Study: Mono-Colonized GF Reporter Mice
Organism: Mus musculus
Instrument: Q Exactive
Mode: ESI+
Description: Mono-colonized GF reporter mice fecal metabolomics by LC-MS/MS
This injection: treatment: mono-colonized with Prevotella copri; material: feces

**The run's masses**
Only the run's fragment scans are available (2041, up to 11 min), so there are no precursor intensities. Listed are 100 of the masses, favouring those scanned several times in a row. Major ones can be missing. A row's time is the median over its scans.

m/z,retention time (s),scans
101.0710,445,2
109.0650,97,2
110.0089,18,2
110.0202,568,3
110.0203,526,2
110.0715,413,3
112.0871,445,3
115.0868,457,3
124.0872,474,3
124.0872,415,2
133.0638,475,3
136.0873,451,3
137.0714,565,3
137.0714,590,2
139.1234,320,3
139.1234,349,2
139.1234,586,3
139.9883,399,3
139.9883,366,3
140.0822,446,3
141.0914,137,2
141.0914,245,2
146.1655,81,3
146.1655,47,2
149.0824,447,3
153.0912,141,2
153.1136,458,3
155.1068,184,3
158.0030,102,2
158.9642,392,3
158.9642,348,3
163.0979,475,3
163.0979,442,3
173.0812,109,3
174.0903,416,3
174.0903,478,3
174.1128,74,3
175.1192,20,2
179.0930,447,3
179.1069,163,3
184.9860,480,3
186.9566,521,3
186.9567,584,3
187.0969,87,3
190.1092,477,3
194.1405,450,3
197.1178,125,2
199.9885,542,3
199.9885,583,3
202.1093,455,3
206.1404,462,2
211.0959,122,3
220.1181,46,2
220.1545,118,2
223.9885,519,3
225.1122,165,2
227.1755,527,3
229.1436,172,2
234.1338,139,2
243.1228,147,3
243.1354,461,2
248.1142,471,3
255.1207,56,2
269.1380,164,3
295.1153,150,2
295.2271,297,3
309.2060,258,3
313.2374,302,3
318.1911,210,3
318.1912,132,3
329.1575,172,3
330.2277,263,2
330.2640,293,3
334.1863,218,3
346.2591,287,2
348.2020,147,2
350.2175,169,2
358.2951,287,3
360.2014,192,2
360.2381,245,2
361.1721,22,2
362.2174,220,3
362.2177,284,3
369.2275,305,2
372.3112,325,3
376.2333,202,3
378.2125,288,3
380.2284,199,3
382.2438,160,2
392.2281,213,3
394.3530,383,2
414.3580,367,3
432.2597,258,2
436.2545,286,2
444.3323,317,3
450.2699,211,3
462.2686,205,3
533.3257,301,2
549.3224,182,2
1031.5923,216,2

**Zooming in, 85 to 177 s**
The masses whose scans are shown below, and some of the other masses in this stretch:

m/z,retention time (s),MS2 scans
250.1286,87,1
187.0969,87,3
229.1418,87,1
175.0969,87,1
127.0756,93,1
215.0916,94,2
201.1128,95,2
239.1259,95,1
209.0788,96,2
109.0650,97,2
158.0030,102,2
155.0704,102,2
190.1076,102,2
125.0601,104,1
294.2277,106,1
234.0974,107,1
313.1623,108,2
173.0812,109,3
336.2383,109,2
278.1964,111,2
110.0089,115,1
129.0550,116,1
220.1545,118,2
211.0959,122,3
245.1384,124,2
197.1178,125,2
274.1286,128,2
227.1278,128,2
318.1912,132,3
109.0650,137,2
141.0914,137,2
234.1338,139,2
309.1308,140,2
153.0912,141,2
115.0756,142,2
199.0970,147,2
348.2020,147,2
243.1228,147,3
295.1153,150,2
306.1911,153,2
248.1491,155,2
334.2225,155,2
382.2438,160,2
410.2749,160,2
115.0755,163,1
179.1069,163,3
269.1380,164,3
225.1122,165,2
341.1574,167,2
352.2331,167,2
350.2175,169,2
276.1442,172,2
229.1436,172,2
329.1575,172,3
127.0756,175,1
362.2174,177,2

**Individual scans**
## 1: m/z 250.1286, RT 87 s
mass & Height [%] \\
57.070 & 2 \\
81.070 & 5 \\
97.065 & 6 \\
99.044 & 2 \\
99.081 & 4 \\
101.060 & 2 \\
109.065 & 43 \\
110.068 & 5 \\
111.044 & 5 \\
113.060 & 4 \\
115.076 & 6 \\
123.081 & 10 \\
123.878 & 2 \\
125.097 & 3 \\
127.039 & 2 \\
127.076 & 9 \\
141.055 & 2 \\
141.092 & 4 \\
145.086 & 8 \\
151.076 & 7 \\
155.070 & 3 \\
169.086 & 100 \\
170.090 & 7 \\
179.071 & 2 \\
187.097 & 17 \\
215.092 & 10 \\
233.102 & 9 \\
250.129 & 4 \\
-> The ion is C10H20NO6+.
Assigned peaks:
81.070: C6H9+ loss of C4H11NO6
97.065: C6H9O+ loss of C4H11NO5
109.065: C7H9O+
111.044: C6H7O2+
115.076: C6H11O2+ loss of C4H9NO4
127.076: C7H11O2+ loss of C3H9NO4
141.092: C8H13O2+ loss of C2H7NO4
145.086: C7H13O3+ loss of C3H7NO3
151.076: C9H11O2+
169.086: C9H13O3+
187.097: C9H15O4+ loss of CH5NO2
215.092: C10H15O5+ loss of H2O + NH3
233.102: C10H17O6+ loss of NH3
250.129: precursor

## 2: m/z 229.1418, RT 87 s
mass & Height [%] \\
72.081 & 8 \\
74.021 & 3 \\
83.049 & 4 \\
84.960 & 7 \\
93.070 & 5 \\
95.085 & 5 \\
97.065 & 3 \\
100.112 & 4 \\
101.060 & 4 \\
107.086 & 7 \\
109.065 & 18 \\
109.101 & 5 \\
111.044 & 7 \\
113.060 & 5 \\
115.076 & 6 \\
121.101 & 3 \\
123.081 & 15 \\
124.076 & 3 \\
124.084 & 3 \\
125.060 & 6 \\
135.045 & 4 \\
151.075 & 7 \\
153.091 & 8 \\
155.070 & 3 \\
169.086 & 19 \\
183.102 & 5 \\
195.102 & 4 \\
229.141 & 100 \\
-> Small ions: 155.070 C8H11O3+, 115.076 C6H11O2+, 113.060 C6H9O2+, 111.044 C6H7O2+, 109.101 C8H13+, 109.065 C7H9O+, 107.086 C8H11+, 101.060 C5H9O2+, 100.112 C6H14N+, 95.085 C7H11+, 93.070 C7H9+, 83.049 C5H7O+, 72.081 C4H10N+. No formula scored well. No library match.

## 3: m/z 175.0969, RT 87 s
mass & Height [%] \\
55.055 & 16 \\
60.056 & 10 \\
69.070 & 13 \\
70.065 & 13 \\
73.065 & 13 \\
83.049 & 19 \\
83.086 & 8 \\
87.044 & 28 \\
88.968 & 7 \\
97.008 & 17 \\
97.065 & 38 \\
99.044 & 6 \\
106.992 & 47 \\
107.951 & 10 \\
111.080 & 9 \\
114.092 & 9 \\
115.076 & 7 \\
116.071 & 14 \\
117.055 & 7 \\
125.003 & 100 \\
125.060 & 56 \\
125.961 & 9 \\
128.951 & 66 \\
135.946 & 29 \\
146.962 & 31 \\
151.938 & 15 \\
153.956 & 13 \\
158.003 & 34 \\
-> Small ions: 117.055 C5H9O3+, 116.071 C5H10NO2+, 115.076 C6H11O2+, 114.092 C6H12NO+, 111.080 C7H11O+, 99.044 C5H7O2+, 97.065 C6H9O+, 87.044 C4H7O2+, 83.086 C6H11+, 83.049 C5H7O+, 73.065 C4H9O+, 70.065 C4H8N+, 69.070 C5H9+, 55.055 C4H7+. No formula scored well. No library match.

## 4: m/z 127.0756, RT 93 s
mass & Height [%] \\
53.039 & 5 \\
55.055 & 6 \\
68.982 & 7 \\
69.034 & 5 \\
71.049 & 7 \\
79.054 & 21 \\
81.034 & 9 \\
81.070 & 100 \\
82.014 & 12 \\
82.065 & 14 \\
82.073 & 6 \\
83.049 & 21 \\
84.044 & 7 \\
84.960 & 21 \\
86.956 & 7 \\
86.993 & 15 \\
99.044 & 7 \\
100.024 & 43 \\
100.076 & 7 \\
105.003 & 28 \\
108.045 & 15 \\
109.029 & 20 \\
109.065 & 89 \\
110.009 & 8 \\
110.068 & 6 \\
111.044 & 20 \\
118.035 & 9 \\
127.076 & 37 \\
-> The ion is C7H11O2+. Possibly formed in the source.
Assigned peaks:
53.039: C4H5+ loss of C3H6O2
55.055: C4H7+ loss of C3H4O2
69.034: C4H5O+ loss of C3H6O
71.049: C4H7O+ loss of C3H4O
79.054: C6H7+ loss of CH4O2
81.034: C5H5O+ loss of C2H6O
81.070: C6H9+ loss of CH2O2
83.049: C5H7O+ loss of C2H4O
99.044: C5H7O2+ loss of C2H4
109.065: C7H9O+ loss of H2O
111.044: C6H7O2+ loss of CH4
127.076: precursor

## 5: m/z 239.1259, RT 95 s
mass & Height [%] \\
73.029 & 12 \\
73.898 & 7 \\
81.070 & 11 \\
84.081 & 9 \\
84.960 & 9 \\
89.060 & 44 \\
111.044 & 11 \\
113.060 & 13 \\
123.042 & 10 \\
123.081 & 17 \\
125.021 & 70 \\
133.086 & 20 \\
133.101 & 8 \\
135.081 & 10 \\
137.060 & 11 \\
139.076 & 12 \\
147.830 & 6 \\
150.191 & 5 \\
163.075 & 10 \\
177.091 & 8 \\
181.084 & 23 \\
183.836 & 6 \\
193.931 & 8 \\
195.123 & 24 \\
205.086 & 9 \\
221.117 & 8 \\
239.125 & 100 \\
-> Small ions: 133.086 C6H13O3+, 113.060 C6H9O2+, 111.044 C6H7O2+, 89.060 C4H9O2+, 84.081 C5H10N+, 81.070 C6H9+, 73.029 C3H5O2+. Possible markers: 133.086 (polyethylene glycol unit), 89.060 (polyethylene glycol unit). No formula scored well. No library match.

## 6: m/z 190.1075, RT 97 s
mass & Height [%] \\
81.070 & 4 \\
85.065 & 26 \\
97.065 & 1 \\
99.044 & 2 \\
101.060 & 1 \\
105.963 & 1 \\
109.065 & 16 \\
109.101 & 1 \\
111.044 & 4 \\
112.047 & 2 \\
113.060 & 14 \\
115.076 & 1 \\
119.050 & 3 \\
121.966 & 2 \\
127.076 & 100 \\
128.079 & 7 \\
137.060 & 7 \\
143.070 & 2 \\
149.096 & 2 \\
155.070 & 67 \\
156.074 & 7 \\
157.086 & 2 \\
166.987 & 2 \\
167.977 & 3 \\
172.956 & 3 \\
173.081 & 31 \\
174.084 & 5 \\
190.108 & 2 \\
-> The ion is C8H16NO4+.
Assigned peaks:
81.070: C6H9+ loss of C2H7NO4
85.065: C5H9O+ loss of C3H7NO3
109.065: C7H9O+
111.044: C6H7O2+
113.060: C6H9O2+ loss of C2H7NO2
127.076: C7H11O2+ loss of CH5NO2
137.060: C8H9O2+ loss of 2 H2O + NH3
155.070: C8H11O3+ loss of H2O + NH3
173.081: C8H13O4+ loss of NH3
190.108: precursor

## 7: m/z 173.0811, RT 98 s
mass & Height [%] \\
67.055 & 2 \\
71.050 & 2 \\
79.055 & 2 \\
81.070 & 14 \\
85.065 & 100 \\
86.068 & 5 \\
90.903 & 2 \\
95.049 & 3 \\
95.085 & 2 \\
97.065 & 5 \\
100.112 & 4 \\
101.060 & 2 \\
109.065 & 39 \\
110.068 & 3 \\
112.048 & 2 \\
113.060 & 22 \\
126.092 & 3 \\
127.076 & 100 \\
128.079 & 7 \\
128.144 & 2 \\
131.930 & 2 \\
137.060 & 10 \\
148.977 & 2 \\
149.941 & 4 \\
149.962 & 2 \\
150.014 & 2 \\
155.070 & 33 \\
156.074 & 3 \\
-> The ion is C8H13O4+.
Assigned peaks:
81.070: C6H9+ loss of C2H4O4
85.065: C5H9O+ loss of C3H4O3
97.065: C6H9O+ loss of C2H4O3
109.065: C7H9O+ loss of CH2O2 + H2O
113.060: C6H9O2+ loss of C2H4O2
127.076: C7H11O2+ loss of CH2O2
137.060: C8H9O2+ loss of 2 H2O
155.070: C8H11O3+ loss of H2O

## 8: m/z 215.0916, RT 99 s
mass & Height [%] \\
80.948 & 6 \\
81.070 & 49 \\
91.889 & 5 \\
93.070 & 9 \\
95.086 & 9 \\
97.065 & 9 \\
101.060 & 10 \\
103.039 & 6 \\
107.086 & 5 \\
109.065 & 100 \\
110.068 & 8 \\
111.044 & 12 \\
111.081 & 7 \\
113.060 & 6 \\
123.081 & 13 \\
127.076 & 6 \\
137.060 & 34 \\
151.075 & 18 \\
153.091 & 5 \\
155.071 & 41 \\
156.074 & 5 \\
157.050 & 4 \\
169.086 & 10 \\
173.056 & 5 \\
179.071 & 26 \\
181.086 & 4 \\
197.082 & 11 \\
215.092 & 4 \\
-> C10H15O5+; most likely C10H14O5 as [M+H]+. No structure assigned.
Assigned peaks:
81.070: C6H9+ loss of C4H6O5
93.070: C7H9+ loss of C3H6O5
95.086: C7H11+ loss of C3H4O5
97.065: C6H9O+ loss of C4H6O4
101.060: C5H9O2+ loss of C5H6O3
103.039: C4H7O3+ loss of C6H8O2
107.086: C8H11+ loss of C2H4O5
109.065: C7H9O+ loss of C3H6O4
111.044: C6H7O2+ loss of C4H8O3
111.081: C7H11O+ loss of C3H4O4
113.060: C6H9O2+ loss of C4H6O3
127.076: C7H11O2+ loss of C3H4O3
137.060: C8H9O2+ loss of C2H6O3
151.075: C9H11O2+ loss of CH2O2 + H2O
153.091: C9H13O2+ loss of CH2O3
155.071: C8H11O3+ loss of C2H4O2
157.050: C7H9O4+ loss of C3H6O
169.086: C9H13O3+ loss of CH2O2
179.071: C10H11O3+ loss of 2 H2O
197.082: C10H13O4+ loss of H2O
215.092: precursor

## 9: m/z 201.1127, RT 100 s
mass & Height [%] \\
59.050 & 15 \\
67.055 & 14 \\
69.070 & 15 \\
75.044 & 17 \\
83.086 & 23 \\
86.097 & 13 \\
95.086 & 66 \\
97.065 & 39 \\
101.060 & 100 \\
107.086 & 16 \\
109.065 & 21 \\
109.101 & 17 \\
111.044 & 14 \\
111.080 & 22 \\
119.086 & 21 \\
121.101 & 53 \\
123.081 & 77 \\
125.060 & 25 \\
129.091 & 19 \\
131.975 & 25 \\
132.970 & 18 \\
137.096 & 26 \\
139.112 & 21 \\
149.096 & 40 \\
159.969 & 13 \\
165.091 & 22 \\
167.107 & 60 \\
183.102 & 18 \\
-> The ion at 101.060 would be the monomer if this is a proton-bound dimer. Neutral losses: H2O to 183.102, 2 H2O to 165.091, C5H8O4 to 69.070. Small ions: 149.096 C10H13O+, 139.112 C9H15O+, 129.091 C7H13O2+, 125.060 C7H9O2+, 111.080 C7H11O+, 111.044 C6H7O2+, 109.101 C8H13+, 109.065 C7H9O+, 107.086 C8H11+, 101.060 C5H9O2+, 97.065 C6H9O+, 95.086 C7H11+, 83.086 C6H11+, 75.044 C3H7O2+, 69.070 C5H9+, 67.055 C5H7+, 59.050 C3H7O+. No formula scored well. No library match.

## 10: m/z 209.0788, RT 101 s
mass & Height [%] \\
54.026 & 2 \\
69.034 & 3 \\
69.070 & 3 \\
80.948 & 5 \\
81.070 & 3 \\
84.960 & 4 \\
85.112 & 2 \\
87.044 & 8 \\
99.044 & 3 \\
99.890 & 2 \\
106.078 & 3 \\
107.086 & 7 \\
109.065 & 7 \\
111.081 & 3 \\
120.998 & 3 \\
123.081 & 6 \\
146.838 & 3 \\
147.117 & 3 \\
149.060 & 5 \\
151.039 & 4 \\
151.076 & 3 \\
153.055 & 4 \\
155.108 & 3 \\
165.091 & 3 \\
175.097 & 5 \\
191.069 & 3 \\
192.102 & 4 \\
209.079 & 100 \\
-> The ion is C9H14NaO4+. This ion alone may not settle the call.
Assigned peaks:
69.034: C4H5O+ loss of C5H9NaO3
69.070: C5H9+ loss of C4H5NaO4
81.070: C6H9+ loss of C3H5NaO4
87.044: C4H7O2+ loss of C5H7NaO2
99.044: C5H7O2+ loss of C4H7NaO2
106.078: C8H10+•
107.086: C8H11+ loss of CH3NaO4
109.065: C7H9O+ loss of C2H5NaO3
111.081: C7H11O+ loss of C2H3NaO3
149.060: C9H9O2+
151.076: C9H11O2+
153.055: C8H9O3+
209.079: precursor

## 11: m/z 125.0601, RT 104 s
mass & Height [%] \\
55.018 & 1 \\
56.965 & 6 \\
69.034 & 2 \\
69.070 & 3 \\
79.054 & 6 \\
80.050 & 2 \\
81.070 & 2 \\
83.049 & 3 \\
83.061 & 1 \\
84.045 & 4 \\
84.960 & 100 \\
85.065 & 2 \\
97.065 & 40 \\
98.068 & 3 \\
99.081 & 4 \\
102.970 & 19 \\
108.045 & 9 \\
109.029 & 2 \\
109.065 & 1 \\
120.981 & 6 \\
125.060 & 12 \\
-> The ion is C7H9O2+. Much of the strong signal is not assigned to this ion.

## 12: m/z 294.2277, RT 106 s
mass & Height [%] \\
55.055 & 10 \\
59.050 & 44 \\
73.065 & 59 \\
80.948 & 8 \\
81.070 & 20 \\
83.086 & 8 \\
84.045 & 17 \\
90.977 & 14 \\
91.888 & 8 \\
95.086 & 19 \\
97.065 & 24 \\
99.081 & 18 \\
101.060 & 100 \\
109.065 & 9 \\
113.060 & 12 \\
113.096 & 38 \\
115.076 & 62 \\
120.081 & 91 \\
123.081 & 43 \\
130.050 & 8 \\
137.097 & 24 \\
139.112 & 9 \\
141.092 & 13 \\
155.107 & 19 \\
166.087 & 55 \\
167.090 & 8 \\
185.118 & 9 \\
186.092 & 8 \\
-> The ion is C14H32NO5+.
Assigned peaks:
55.055: C4H7+
59.050: C3H7O+
73.065: C4H9O+
81.070: C6H9+
83.086: C6H11+
95.086: C7H11+
97.065: C6H9O+
99.081: C6H11O+
101.060: C5H9O2+
109.065: C7H9O+
113.060: C6H9O2+
113.096: C7H13O+
115.076: C6H11O2+
139.112: C9H15O+
141.092: C8H13O2+
155.107: C9H15O2+

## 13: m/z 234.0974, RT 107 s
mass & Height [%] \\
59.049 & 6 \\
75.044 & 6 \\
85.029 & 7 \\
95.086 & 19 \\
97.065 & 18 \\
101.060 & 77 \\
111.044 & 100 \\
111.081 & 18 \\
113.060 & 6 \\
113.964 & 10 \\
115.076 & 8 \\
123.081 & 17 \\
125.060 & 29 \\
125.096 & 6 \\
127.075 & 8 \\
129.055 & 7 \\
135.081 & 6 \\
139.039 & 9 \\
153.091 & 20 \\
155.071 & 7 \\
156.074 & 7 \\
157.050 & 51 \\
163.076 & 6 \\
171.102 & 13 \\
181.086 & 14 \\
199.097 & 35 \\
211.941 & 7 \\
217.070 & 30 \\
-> C9H16NO6+; most likely C9H12O6 as [M+NH4]+. No structure assigned.
Assigned peaks:
59.049: C3H7O+ loss of C6H9NO5
75.044: C3H7O2+ loss of C6H9NO4
85.029: C4H5O2+ loss of C5H11NO4
95.086: C7H11+ loss of C2H5NO6
97.065: C6H9O+ loss of C3H7NO5
101.060: C5H9O2+ loss of C4H7NO4
111.044: C6H7O2+ loss of C3H9NO4
111.081: C7H11O+ loss of C2H5NO5
113.060: C6H9O2+ loss of C3H7NO4
115.076: C6H11O2+ loss of C3H5NO4
125.060: C7H9O2+ loss of C2H7NO4
125.096: C8H13O+ loss of CH3NO5
127.075: C7H11O2+ loss of C2H5NO4
129.055: C6H9O3+ loss of C3H7NO3
139.039: C7H7O3+
155.071: C8H11O3+ loss of CH5NO3
157.050: C7H9O4+ loss of C2H7NO2
217.070: C9H13O6+ loss of NH3

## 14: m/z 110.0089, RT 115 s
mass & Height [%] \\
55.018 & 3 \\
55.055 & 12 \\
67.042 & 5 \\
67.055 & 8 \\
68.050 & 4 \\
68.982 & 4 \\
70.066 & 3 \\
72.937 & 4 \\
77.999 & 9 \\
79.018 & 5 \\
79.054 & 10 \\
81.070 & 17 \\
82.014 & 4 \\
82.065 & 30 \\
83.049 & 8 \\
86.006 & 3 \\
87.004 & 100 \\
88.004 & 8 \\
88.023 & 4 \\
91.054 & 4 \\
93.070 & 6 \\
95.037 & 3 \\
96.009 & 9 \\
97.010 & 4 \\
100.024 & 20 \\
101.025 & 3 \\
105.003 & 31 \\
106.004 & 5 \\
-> Probably not a sample metabolite as such: magnesium adduct ion, MgC3H4NO2+.

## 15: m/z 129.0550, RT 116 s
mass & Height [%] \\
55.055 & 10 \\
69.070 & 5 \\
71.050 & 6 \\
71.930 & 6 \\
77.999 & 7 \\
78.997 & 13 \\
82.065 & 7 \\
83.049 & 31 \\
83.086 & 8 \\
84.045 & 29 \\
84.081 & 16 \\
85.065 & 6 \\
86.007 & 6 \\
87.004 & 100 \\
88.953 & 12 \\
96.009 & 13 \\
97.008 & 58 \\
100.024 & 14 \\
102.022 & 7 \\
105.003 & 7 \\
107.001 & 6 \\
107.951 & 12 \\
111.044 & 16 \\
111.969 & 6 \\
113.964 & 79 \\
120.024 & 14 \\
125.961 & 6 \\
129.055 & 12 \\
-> Neutral losses: H2O to 111.044, CH2O2 to 83.049, C2H2O3 to 55.055. Small ions: 111.044 C6H7O2+, 85.065 C5H9O+, 84.045 C4H6NO+, 83.049 C5H7O+, 71.050 C4H7O+, 69.070 C5H9+, 55.055 C4H7+. Possible markers: 84.045 (glutamate or glutamine fragment). No formula scored well. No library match.

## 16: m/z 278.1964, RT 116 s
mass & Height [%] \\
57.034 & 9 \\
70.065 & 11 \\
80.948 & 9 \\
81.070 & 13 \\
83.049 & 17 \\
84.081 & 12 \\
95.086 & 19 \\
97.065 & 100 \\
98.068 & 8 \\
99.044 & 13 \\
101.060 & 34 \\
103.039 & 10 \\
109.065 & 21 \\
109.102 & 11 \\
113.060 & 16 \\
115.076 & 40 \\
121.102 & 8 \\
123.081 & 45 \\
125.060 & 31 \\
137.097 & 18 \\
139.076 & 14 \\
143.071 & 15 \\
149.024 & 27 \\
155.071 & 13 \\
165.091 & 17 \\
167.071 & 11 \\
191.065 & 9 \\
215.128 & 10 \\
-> C13H28NO5+; most likely C13H24O5 as [M+NH4]+. No structure assigned. This scan alone may not settle the call.
Assigned peaks:
57.034: C3H5O+
81.070: C6H9+
83.049: C5H7O+
95.086: C7H11+
97.065: C6H9O+
99.044: C5H7O2+
101.060: C5H9O2+ loss of C8H19NO3
103.039: C4H7O3+ loss of C9H21NO2
109.065: C7H9O+
109.102: C8H13+
113.060: C6H9O2+
115.076: C6H11O2+ loss of C7H17NO3
125.060: C7H9O2+
139.076: C8H11O2+
143.071: C7H11O3+
165.091: C10H13O2+
215.128: C11H19O4+

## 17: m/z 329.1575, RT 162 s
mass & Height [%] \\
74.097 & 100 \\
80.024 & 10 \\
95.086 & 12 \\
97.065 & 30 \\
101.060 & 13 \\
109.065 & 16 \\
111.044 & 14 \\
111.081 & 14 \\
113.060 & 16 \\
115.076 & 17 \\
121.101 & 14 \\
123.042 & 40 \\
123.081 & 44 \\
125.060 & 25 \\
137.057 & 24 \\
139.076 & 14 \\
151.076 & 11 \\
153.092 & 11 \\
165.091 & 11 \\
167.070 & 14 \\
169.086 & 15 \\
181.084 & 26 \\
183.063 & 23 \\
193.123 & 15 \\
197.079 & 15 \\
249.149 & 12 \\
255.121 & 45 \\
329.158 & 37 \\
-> Ion formula probably C14H26NaO7+. This scan alone may not settle the call.
Assigned peaks:
95.086: C7H11+
97.065: C6H9O+
101.060: C5H9O2+
109.065: C7H9O+
111.044: C6H7O2+
111.081: C7H11O+
113.060: C6H9O2+
115.076: C6H11O2+
123.042: C5H8NaO2+
125.060: C7H9O2+
137.057: C6H10NaO2+ loss of C8H16O5
139.076: C8H11O2+
151.076: C9H11O2+
153.092: C9H13O2+
165.091: C10H13O2+
167.070: C9H11O3+
169.086: C9H13O3+
181.084: C8H14NaO3+ loss of C6H12O4
183.063: C7H12NaO4+ loss of C7H14O3
193.123: C12H17O2+
197.079: C8H14NaO4+ loss of C6H12O3
255.121: C11H20NaO5+ loss of C3H6O2
329.158: precursor

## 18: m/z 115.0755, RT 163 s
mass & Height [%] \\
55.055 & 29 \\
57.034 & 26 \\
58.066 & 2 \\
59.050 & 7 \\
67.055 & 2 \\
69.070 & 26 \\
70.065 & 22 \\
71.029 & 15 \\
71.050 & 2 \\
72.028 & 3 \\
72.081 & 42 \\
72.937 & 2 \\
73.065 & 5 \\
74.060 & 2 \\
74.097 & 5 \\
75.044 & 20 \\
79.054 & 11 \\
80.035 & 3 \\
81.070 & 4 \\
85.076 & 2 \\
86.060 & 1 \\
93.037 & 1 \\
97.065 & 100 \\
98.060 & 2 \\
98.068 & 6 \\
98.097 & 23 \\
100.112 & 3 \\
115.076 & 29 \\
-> Neutral losses: H2O to 97.065, 2 H2O to 79.054, CH2O2 to 69.070, C2H4O2 to 55.055. Small ions: 97.065 C6H9O+, 75.044 C3H7O2+, 73.065 C4H9O+, 70.065 C4H8N+, 69.070 C5H9+, 59.050 C3H7O+, 57.034 C3H5O+, 55.055 C4H7+. Possible markers: 70.065 (proline immonium). No formula scored well. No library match.

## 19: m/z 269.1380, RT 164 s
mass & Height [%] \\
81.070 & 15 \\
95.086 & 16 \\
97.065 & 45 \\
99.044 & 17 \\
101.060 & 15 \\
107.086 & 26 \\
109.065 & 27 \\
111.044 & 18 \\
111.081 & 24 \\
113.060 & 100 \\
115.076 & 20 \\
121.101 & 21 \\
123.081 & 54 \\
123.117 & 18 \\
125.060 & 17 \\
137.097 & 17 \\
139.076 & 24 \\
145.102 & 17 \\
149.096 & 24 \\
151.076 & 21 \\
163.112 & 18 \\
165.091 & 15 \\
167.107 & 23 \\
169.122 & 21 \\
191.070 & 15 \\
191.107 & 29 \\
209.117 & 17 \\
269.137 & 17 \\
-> Ion formula probably C14H21O5+. This scan alone may not settle the call.
Assigned peaks:
81.070: C6H9+ loss of C8H12O5
95.086: C7H11+ loss of C7H10O5
97.065: C6H9O+ loss of C8H12O4
99.044: C5H7O2+ loss of C9H14O3
101.060: C5H9O2+ loss of C9H12O3
107.086: C8H11+ loss of C6H10O5
109.065: C7H9O+ loss of C7H12O4
111.044: C6H7O2+ loss of C8H14O3
111.081: C7H11O+ loss of C7H10O4
113.060: C6H9O2+ loss of C8H12O3
115.076: C6H11O2+ loss of C8H10O3
123.117: C9H15+ loss of C5H6O5
125.060: C7H9O2+ loss of C7H12O3
139.076: C8H11O2+ loss of C6H10O3
145.102: C11H13+ loss of C3H8O5
149.096: C10H13O+ loss of C4H8O4
151.076: C9H11O2+ loss of C5H10O3
163.112: C11H15O+ loss of C3H6O4
165.091: C10H13O2+ loss of C4H8O3
167.107: C10H15O2+ loss of C4H6O3
169.122: C10H17O2+ loss of C4H4O3
191.070: C11H11O3+
191.107: C12H15O2+ loss of C2H6O3
209.117: C12H17O3+ loss of C2H4O2
269.137: precursor

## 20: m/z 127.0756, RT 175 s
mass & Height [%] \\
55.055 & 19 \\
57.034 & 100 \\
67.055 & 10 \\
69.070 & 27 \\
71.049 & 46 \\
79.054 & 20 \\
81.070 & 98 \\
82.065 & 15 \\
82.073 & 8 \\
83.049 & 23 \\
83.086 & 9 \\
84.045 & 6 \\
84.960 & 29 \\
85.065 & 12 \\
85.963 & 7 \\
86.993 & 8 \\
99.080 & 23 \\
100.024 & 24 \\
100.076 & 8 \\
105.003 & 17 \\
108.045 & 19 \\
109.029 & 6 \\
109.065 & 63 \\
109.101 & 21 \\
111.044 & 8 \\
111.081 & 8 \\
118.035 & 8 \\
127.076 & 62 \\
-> The ion is C7H11O2+.
Assigned peaks:
55.055: C4H7+ loss of C3H4O2
57.034: C3H5O+ loss of C4H6O
67.055: C5H7+ loss of C2H4O2
69.070: C5H9+ loss of C2H2O2
71.049: C4H7O+ loss of C3H4O
79.054: C6H7+ loss of CH4O2
81.070: C6H9+ loss of CH2O2
83.049: C5H7O+ loss of C2H4O
83.086: C6H11+ loss of CO2
85.065: C5H9O+ loss of C2H2O
99.080: C6H11O+ loss of CO
109.065: C7H9O+ loss of H2O
111.044: C6H7O2+ loss of CH4
127.076: precursor

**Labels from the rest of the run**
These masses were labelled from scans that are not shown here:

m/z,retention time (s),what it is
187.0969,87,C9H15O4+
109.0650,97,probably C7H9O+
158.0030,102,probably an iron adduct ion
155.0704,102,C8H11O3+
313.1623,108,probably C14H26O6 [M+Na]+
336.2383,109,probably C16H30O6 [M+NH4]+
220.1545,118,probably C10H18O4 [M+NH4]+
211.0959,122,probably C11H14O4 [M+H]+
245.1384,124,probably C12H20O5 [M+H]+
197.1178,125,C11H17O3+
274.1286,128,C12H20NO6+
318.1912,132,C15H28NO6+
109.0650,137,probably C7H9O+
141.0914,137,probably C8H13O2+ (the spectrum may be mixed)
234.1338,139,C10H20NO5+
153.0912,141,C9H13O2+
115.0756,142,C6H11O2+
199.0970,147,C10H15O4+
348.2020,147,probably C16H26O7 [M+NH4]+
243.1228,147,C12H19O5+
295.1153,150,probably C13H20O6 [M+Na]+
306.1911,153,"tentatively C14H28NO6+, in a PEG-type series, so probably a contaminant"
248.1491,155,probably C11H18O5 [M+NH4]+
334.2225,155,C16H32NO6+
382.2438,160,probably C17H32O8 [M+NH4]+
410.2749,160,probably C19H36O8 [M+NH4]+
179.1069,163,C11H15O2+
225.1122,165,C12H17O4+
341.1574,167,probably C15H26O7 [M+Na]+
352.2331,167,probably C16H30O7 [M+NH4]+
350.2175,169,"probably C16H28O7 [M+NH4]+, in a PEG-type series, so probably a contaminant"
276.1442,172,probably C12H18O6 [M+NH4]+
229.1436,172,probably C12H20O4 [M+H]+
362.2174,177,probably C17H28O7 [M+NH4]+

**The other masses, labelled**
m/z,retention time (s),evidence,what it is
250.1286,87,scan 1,C10H20NO6+
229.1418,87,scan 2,unassigned
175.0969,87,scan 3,unassigned
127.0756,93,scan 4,C7H11O2+
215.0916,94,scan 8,probably C10H14O5 [M+H]+
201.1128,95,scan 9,unassigned
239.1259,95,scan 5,unassigned
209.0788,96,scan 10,probably C9H14NaO4+
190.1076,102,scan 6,C8H16NO4+
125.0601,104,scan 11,probably C7H9O2+ (the spectrum may be mixed)
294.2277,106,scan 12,C14H32NO5+
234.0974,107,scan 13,probably C9H12O6 [M+NH4]+
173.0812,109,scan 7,C8H13O4+
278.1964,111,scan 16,probably C13H24O5 [M+NH4]+
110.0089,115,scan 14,probably a magnesium adduct ion
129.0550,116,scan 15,unassigned
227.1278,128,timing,probably [M+H-H2O]+ of the molecule that gives 245.1384 (C12H20O5)
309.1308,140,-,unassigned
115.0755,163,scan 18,unassigned
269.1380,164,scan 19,tentatively C14H21O5+
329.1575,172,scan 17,tentatively C14H26NaO7+
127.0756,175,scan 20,C7H11O2+

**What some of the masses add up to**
- At 124 s, 2 masses probably come from one molecule, C12H20O5: 245.1384 [M+H]+ and 227.1278 [M+H-H2O]+.